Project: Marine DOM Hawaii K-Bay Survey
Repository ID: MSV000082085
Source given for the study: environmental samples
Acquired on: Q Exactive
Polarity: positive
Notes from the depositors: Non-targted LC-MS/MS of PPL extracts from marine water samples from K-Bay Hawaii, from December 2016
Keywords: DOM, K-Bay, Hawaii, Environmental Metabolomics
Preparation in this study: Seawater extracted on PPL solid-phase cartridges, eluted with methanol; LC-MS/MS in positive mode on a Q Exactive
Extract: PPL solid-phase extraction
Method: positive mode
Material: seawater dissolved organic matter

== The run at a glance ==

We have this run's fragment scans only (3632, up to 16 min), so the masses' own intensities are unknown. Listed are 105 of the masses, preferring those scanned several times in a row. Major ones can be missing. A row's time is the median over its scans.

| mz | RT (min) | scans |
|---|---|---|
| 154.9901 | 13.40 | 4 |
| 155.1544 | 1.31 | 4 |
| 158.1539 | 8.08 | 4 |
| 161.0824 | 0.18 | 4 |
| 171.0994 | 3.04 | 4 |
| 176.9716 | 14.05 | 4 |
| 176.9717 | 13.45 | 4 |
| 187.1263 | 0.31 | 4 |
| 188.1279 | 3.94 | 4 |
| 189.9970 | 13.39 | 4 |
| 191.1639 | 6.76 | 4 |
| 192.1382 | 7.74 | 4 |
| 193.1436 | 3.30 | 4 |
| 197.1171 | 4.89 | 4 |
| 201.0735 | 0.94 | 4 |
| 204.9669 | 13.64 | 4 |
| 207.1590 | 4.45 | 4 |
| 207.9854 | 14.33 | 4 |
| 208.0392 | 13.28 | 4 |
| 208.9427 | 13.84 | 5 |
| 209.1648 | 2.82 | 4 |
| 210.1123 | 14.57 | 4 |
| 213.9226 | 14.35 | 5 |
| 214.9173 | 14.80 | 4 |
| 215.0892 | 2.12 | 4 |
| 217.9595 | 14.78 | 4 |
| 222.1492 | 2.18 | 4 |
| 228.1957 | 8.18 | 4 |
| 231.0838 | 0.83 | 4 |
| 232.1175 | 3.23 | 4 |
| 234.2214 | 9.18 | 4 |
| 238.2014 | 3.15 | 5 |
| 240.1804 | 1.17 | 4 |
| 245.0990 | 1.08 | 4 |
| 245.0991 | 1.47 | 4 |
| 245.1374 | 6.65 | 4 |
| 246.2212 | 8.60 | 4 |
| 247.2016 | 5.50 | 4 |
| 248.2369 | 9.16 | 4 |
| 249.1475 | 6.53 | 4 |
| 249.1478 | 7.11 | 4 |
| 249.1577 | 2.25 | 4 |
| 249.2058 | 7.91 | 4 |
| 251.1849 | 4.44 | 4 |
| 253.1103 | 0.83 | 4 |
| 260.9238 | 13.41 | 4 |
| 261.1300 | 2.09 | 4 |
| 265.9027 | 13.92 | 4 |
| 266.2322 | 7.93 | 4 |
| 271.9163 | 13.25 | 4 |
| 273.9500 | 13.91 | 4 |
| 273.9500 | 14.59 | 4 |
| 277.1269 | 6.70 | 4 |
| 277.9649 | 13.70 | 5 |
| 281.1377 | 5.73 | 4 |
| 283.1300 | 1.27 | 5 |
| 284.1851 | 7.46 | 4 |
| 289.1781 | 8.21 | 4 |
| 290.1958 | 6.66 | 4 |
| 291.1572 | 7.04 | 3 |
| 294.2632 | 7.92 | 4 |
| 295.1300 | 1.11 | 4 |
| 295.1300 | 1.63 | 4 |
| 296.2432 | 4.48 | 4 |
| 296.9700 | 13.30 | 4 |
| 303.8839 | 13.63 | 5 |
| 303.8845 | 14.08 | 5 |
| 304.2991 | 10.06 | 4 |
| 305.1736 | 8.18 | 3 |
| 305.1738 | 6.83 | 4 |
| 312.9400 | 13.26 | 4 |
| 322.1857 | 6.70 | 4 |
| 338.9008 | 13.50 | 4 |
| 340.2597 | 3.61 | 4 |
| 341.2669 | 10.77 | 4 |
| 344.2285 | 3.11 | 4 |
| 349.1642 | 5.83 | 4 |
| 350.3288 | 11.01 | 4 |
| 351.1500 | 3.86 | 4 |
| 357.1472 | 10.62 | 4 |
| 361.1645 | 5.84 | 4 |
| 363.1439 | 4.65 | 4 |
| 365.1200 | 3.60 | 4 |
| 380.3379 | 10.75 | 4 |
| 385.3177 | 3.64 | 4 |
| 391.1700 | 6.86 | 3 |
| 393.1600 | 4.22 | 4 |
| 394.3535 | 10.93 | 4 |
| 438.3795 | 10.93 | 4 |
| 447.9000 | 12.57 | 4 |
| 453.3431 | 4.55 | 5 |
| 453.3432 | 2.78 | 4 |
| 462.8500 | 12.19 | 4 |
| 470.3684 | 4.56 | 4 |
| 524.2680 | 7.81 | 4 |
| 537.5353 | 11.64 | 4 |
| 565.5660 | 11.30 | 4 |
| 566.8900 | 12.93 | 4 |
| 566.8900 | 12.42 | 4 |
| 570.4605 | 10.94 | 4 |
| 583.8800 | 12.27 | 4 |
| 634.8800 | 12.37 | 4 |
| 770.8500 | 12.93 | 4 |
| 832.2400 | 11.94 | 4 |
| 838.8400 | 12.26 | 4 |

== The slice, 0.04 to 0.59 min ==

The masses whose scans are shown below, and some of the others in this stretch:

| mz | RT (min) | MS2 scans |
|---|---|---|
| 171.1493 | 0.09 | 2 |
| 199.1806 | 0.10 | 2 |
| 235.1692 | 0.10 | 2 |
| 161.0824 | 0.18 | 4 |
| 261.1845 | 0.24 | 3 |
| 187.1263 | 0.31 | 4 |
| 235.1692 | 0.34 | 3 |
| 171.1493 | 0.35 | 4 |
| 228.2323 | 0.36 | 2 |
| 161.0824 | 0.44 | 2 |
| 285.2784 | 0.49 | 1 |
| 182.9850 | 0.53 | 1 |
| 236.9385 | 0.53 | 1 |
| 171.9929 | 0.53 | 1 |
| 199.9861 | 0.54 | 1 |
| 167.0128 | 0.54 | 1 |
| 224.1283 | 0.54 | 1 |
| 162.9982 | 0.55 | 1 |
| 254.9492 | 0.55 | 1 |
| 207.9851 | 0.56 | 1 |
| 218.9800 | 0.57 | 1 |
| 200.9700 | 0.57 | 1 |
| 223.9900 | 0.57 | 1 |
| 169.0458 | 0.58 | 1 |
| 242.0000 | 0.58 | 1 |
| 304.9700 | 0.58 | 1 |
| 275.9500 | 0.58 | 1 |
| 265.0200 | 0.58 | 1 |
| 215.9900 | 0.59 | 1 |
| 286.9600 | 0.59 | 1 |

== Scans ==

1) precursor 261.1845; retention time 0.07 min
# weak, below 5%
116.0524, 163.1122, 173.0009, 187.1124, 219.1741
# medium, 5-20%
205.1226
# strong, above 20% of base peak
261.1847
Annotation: C17H25O2+; most likely C17H24O2 as [M+H]+. No structure assigned. (p = 0.70).
Fragment ions:
  261.1847 C17H25O2+ (precursor)
  219.1741 C15H23O+ (C2H2O lost)
  205.1226 C13H17O2+ (C4H8 lost)
  187.1124 C13H15O+ (C4H10O lost)
  163.1122 C11H15O+ (C6H10O lost)
Structure candidates for C17H24O2 [M+H]+, most likely first:
  butyl (E)-3-(4-butylphenyl)prop-2-enoate, CCCCOC(=O)C=Cc1ccc(CCCC)cc1: 0.11
  other: 0.89

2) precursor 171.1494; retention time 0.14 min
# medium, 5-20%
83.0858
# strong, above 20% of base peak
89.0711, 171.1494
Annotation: C9H19N2O+; most likely C9H18N2O as [M+H]+. No structure assigned. (p = 0.88).
Fragment ions:
  171.1494 C9H19N2O+ (precursor)
  89.0711 C3H9N2O+ (C6H10 lost)
  83.0858 C6H11+ (C3H8N2O lost)
Structure candidates for C9H18N2O [M+H]+, most likely first:
  3-Cyclohexyl-1,1-dimethylurea, CN(C)C(=O)NC1CCCCC1: 0.24
  1-Cyclohexyl-3-ethylurea, CCNC(=O)NC1CCCCC1: 0.05
  other: 0.71

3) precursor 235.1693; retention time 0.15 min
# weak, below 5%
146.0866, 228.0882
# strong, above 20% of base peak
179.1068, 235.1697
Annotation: C15H23O2+; most likely C15H22O2 as [M+H]+. No structure assigned. (p = 0.87).
Fragment ions:
  235.1697 C15H23O2+ (precursor)
  179.1068 C11H15O2+ (C4H8 lost)

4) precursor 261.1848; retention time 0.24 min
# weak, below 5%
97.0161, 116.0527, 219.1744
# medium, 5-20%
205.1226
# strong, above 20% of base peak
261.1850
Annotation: C17H25O2+; most likely C17H24O2 as [M+H]+. No structure assigned. (p = 0.79).
Fragment ions:
  261.1850 C17H25O2+ (precursor)
  219.1744 C15H23O+ (C2H2O lost)
  205.1226 C13H17O2+ (C4H8 lost)

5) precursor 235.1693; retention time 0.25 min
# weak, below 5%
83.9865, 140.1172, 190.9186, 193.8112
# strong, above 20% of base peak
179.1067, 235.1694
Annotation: C15H23O2+; most likely C15H22O2 as [M+H]+. No structure assigned. (p = 0.80).
Fragment ions:
  235.1694 C15H23O2+ (precursor)
  179.1067 C11H15O2+ (C4H8 lost)

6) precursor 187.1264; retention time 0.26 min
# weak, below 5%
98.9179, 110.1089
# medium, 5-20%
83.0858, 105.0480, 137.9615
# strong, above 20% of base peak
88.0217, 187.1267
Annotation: [M+H]+ of C9H18N2S, probably 3-cyclohexyl-1,1-dimethylthiourea, CN(C)C(=S)NC1CCCCC1. (p = 0.74).
Fragment ions:
  187.1267 C9H19N2S+ (precursor)
  105.0480 C3H9N2S+ (C6H10 lost)
  88.0217 C3H6NS+ (C6H13N lost)
  83.0858 C6H11+
Structure candidates for C9H18N2S [M+H]+, most likely first:
  3-cyclohexyl-1,1-dimethylthiourea, CN(C)C(=S)NC1CCCCC1: 0.74
  other: 0.26

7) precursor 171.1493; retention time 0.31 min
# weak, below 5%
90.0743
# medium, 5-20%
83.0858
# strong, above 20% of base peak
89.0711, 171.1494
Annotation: C9H19N2O+; most likely C9H18N2O as [M+H]+. No structure assigned. (p = 0.88).
Fragment ions:
  171.1494 C9H19N2O+ (precursor)
  89.0711 C3H9N2O+ (C6H10 lost)
  83.0858 C6H11+ (C3H8N2O lost)
Structure candidates for C9H18N2O [M+H]+, most likely first:
  3-Cyclohexyl-1,1-dimethylurea, CN(C)C(=O)NC1CCCCC1: 0.24
  1-Cyclohexyl-3-ethylurea, CCNC(=O)NC1CCCCC1: 0.05
  other: 0.71

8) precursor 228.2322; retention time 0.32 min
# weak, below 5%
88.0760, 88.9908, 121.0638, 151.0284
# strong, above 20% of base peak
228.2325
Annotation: C14H30NO+; most likely C14H29NO as [M+H]+. No structure assigned.

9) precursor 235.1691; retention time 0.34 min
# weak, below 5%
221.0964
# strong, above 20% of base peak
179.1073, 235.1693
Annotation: C15H23O2+; most likely C15H22O2 as [M+H]+. No structure assigned. This scan alone may not settle the call. (p = 0.80).
Fragment ions:
  235.1693 C15H23O2+ (precursor)
  179.1073 C11H15O2+ (C4H8 lost)

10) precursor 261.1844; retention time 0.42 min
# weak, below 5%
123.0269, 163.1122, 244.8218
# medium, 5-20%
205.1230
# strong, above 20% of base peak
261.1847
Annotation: C17H25O2+; most likely C17H24O2 as [M+H]+. No structure assigned. (p = 0.71).
Fragment ions:
  261.1847 C17H25O2+ (precursor)
  205.1230 C13H17O2+ (C4H8 lost)
  163.1122 C11H15O+ (C6H10O lost)

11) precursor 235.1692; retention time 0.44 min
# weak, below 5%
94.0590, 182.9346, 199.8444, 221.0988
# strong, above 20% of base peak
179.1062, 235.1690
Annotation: C15H23O2+; most likely C15H22O2 as [M+H]+. No structure assigned. (p = 0.80).
Fragment ions:
  235.1690 C15H23O2+ (precursor)
  179.1062 C11H15O2+ (C4H8 lost)

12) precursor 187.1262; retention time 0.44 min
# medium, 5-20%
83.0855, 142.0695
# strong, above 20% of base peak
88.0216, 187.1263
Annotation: [M+H]+ of C9H18N2S, probably 3-cyclohexyl-1,1-dimethylthiourea, CN(C)C(=S)NC1CCCCC1. (p = 0.75).
Fragment ions:
  187.1263 C9H19N2S+ (precursor)
  142.0695 C7H12NS+ (C2H7N lost)
  88.0216 C3H6NS+ (C6H13N lost)
  83.0855 C6H11+
Structure candidates for C9H18N2S [M+H]+, most likely first:
  3-cyclohexyl-1,1-dimethylthiourea, CN(C)C(=S)NC1CCCCC1: 0.75
  other: 0.25

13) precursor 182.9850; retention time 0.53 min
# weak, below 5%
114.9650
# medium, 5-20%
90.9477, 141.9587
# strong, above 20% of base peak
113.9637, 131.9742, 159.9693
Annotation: Reads as inorganic or metal-containing ion. (p = 0.80)

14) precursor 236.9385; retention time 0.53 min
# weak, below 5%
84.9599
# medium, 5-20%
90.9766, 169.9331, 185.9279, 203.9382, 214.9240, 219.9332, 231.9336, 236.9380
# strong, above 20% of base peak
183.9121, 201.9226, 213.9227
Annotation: Reads as inorganic or metal-containing ion. (p = 0.80)

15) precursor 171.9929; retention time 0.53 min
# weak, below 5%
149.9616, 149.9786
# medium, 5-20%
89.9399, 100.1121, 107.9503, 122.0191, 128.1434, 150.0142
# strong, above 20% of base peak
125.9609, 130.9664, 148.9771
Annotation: Reads as inorganic or metal-containing ion. (p = 0.80)

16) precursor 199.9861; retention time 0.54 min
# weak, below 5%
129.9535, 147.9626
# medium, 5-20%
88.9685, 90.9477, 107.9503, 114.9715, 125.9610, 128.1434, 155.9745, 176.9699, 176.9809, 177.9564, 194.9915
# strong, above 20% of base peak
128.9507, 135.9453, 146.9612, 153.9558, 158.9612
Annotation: Reads as inorganic or metal-containing ion. (p = 0.80)

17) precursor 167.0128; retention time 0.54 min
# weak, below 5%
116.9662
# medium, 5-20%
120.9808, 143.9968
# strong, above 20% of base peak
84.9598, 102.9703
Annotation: Reads as inorganic or metal-containing ion. (p = 0.80)

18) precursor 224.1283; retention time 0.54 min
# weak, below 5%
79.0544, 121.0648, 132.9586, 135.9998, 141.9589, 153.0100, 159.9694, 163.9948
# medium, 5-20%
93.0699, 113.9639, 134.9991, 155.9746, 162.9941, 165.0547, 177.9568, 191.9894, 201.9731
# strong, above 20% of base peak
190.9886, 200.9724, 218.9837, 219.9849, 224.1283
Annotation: The ion is C12H18NO3+. This scan alone may not settle the call. Some main peaks are unassigned, so the spectrum may be mixed.

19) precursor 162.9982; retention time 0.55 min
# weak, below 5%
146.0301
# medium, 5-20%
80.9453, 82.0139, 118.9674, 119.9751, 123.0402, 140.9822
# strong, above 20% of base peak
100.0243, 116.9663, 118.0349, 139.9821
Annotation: Reads as inorganic or metal-containing ion. This scan alone may not settle the call. (p = 0.78)

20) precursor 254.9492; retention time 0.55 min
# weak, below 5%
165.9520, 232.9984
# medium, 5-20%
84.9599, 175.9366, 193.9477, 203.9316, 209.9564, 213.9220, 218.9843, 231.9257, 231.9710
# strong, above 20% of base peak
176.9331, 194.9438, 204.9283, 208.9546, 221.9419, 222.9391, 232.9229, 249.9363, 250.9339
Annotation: Reads as inorganic or metal-containing ion. (p = 0.80)

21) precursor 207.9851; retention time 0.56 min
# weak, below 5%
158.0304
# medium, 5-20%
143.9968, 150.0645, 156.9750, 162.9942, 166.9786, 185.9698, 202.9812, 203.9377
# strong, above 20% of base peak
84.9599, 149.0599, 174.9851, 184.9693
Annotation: Reads as inorganic or metal-containing ion. (p = 0.80)

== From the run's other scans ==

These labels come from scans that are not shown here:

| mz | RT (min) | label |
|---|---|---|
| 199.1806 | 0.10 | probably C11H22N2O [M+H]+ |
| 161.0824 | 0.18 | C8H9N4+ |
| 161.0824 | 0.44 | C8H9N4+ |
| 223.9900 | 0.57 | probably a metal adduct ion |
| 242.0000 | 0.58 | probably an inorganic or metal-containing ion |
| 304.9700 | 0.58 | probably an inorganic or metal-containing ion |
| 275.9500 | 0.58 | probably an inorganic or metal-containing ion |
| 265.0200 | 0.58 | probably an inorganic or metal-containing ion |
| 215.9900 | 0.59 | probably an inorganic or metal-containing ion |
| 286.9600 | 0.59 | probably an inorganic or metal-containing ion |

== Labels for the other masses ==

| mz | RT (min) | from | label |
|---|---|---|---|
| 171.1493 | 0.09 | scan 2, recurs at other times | probably C9H18N2O [M+H]+ (perhaps background, or a peak's tail) |
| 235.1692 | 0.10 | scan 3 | probably C15H22O2 [M+H]+ |
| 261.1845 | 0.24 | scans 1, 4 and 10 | probably C17H24O2 [M+H]+ |
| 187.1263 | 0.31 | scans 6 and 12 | likely 3-cyclohexyl-1,1-dimethylthiourea, C9H18N2S [M+H]+ |
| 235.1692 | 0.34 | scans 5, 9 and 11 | probably C15H22O2 [M+H]+ |
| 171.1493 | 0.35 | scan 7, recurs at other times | probably C9H18N2O [M+H]+ (perhaps background, or a peak's tail) |
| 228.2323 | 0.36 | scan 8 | probably C14H29NO [M+H]+ |
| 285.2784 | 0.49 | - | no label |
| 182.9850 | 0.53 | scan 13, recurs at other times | probably an inorganic or metal-containing ion (perhaps background, or a peak's tail) |
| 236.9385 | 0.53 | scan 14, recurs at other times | probably an inorganic or metal-containing ion (perhaps background, or a peak's tail) |
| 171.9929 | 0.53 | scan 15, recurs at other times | probably an inorganic or metal-containing ion (perhaps background, or a peak's tail) |
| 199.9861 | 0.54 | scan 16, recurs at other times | probably an inorganic or metal-containing ion (perhaps background, or a peak's tail) |
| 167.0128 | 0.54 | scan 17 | probably an inorganic or metal-containing ion |
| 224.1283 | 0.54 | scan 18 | probably C12H18NO3+ (the spectrum may be mixed) |
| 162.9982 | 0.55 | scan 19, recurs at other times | probably an inorganic or metal-containing ion (perhaps background, or a peak's tail) |
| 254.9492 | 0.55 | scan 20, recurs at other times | probably an inorganic or metal-containing ion (perhaps background, or a peak's tail) |
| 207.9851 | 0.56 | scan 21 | probably an inorganic or metal-containing ion |
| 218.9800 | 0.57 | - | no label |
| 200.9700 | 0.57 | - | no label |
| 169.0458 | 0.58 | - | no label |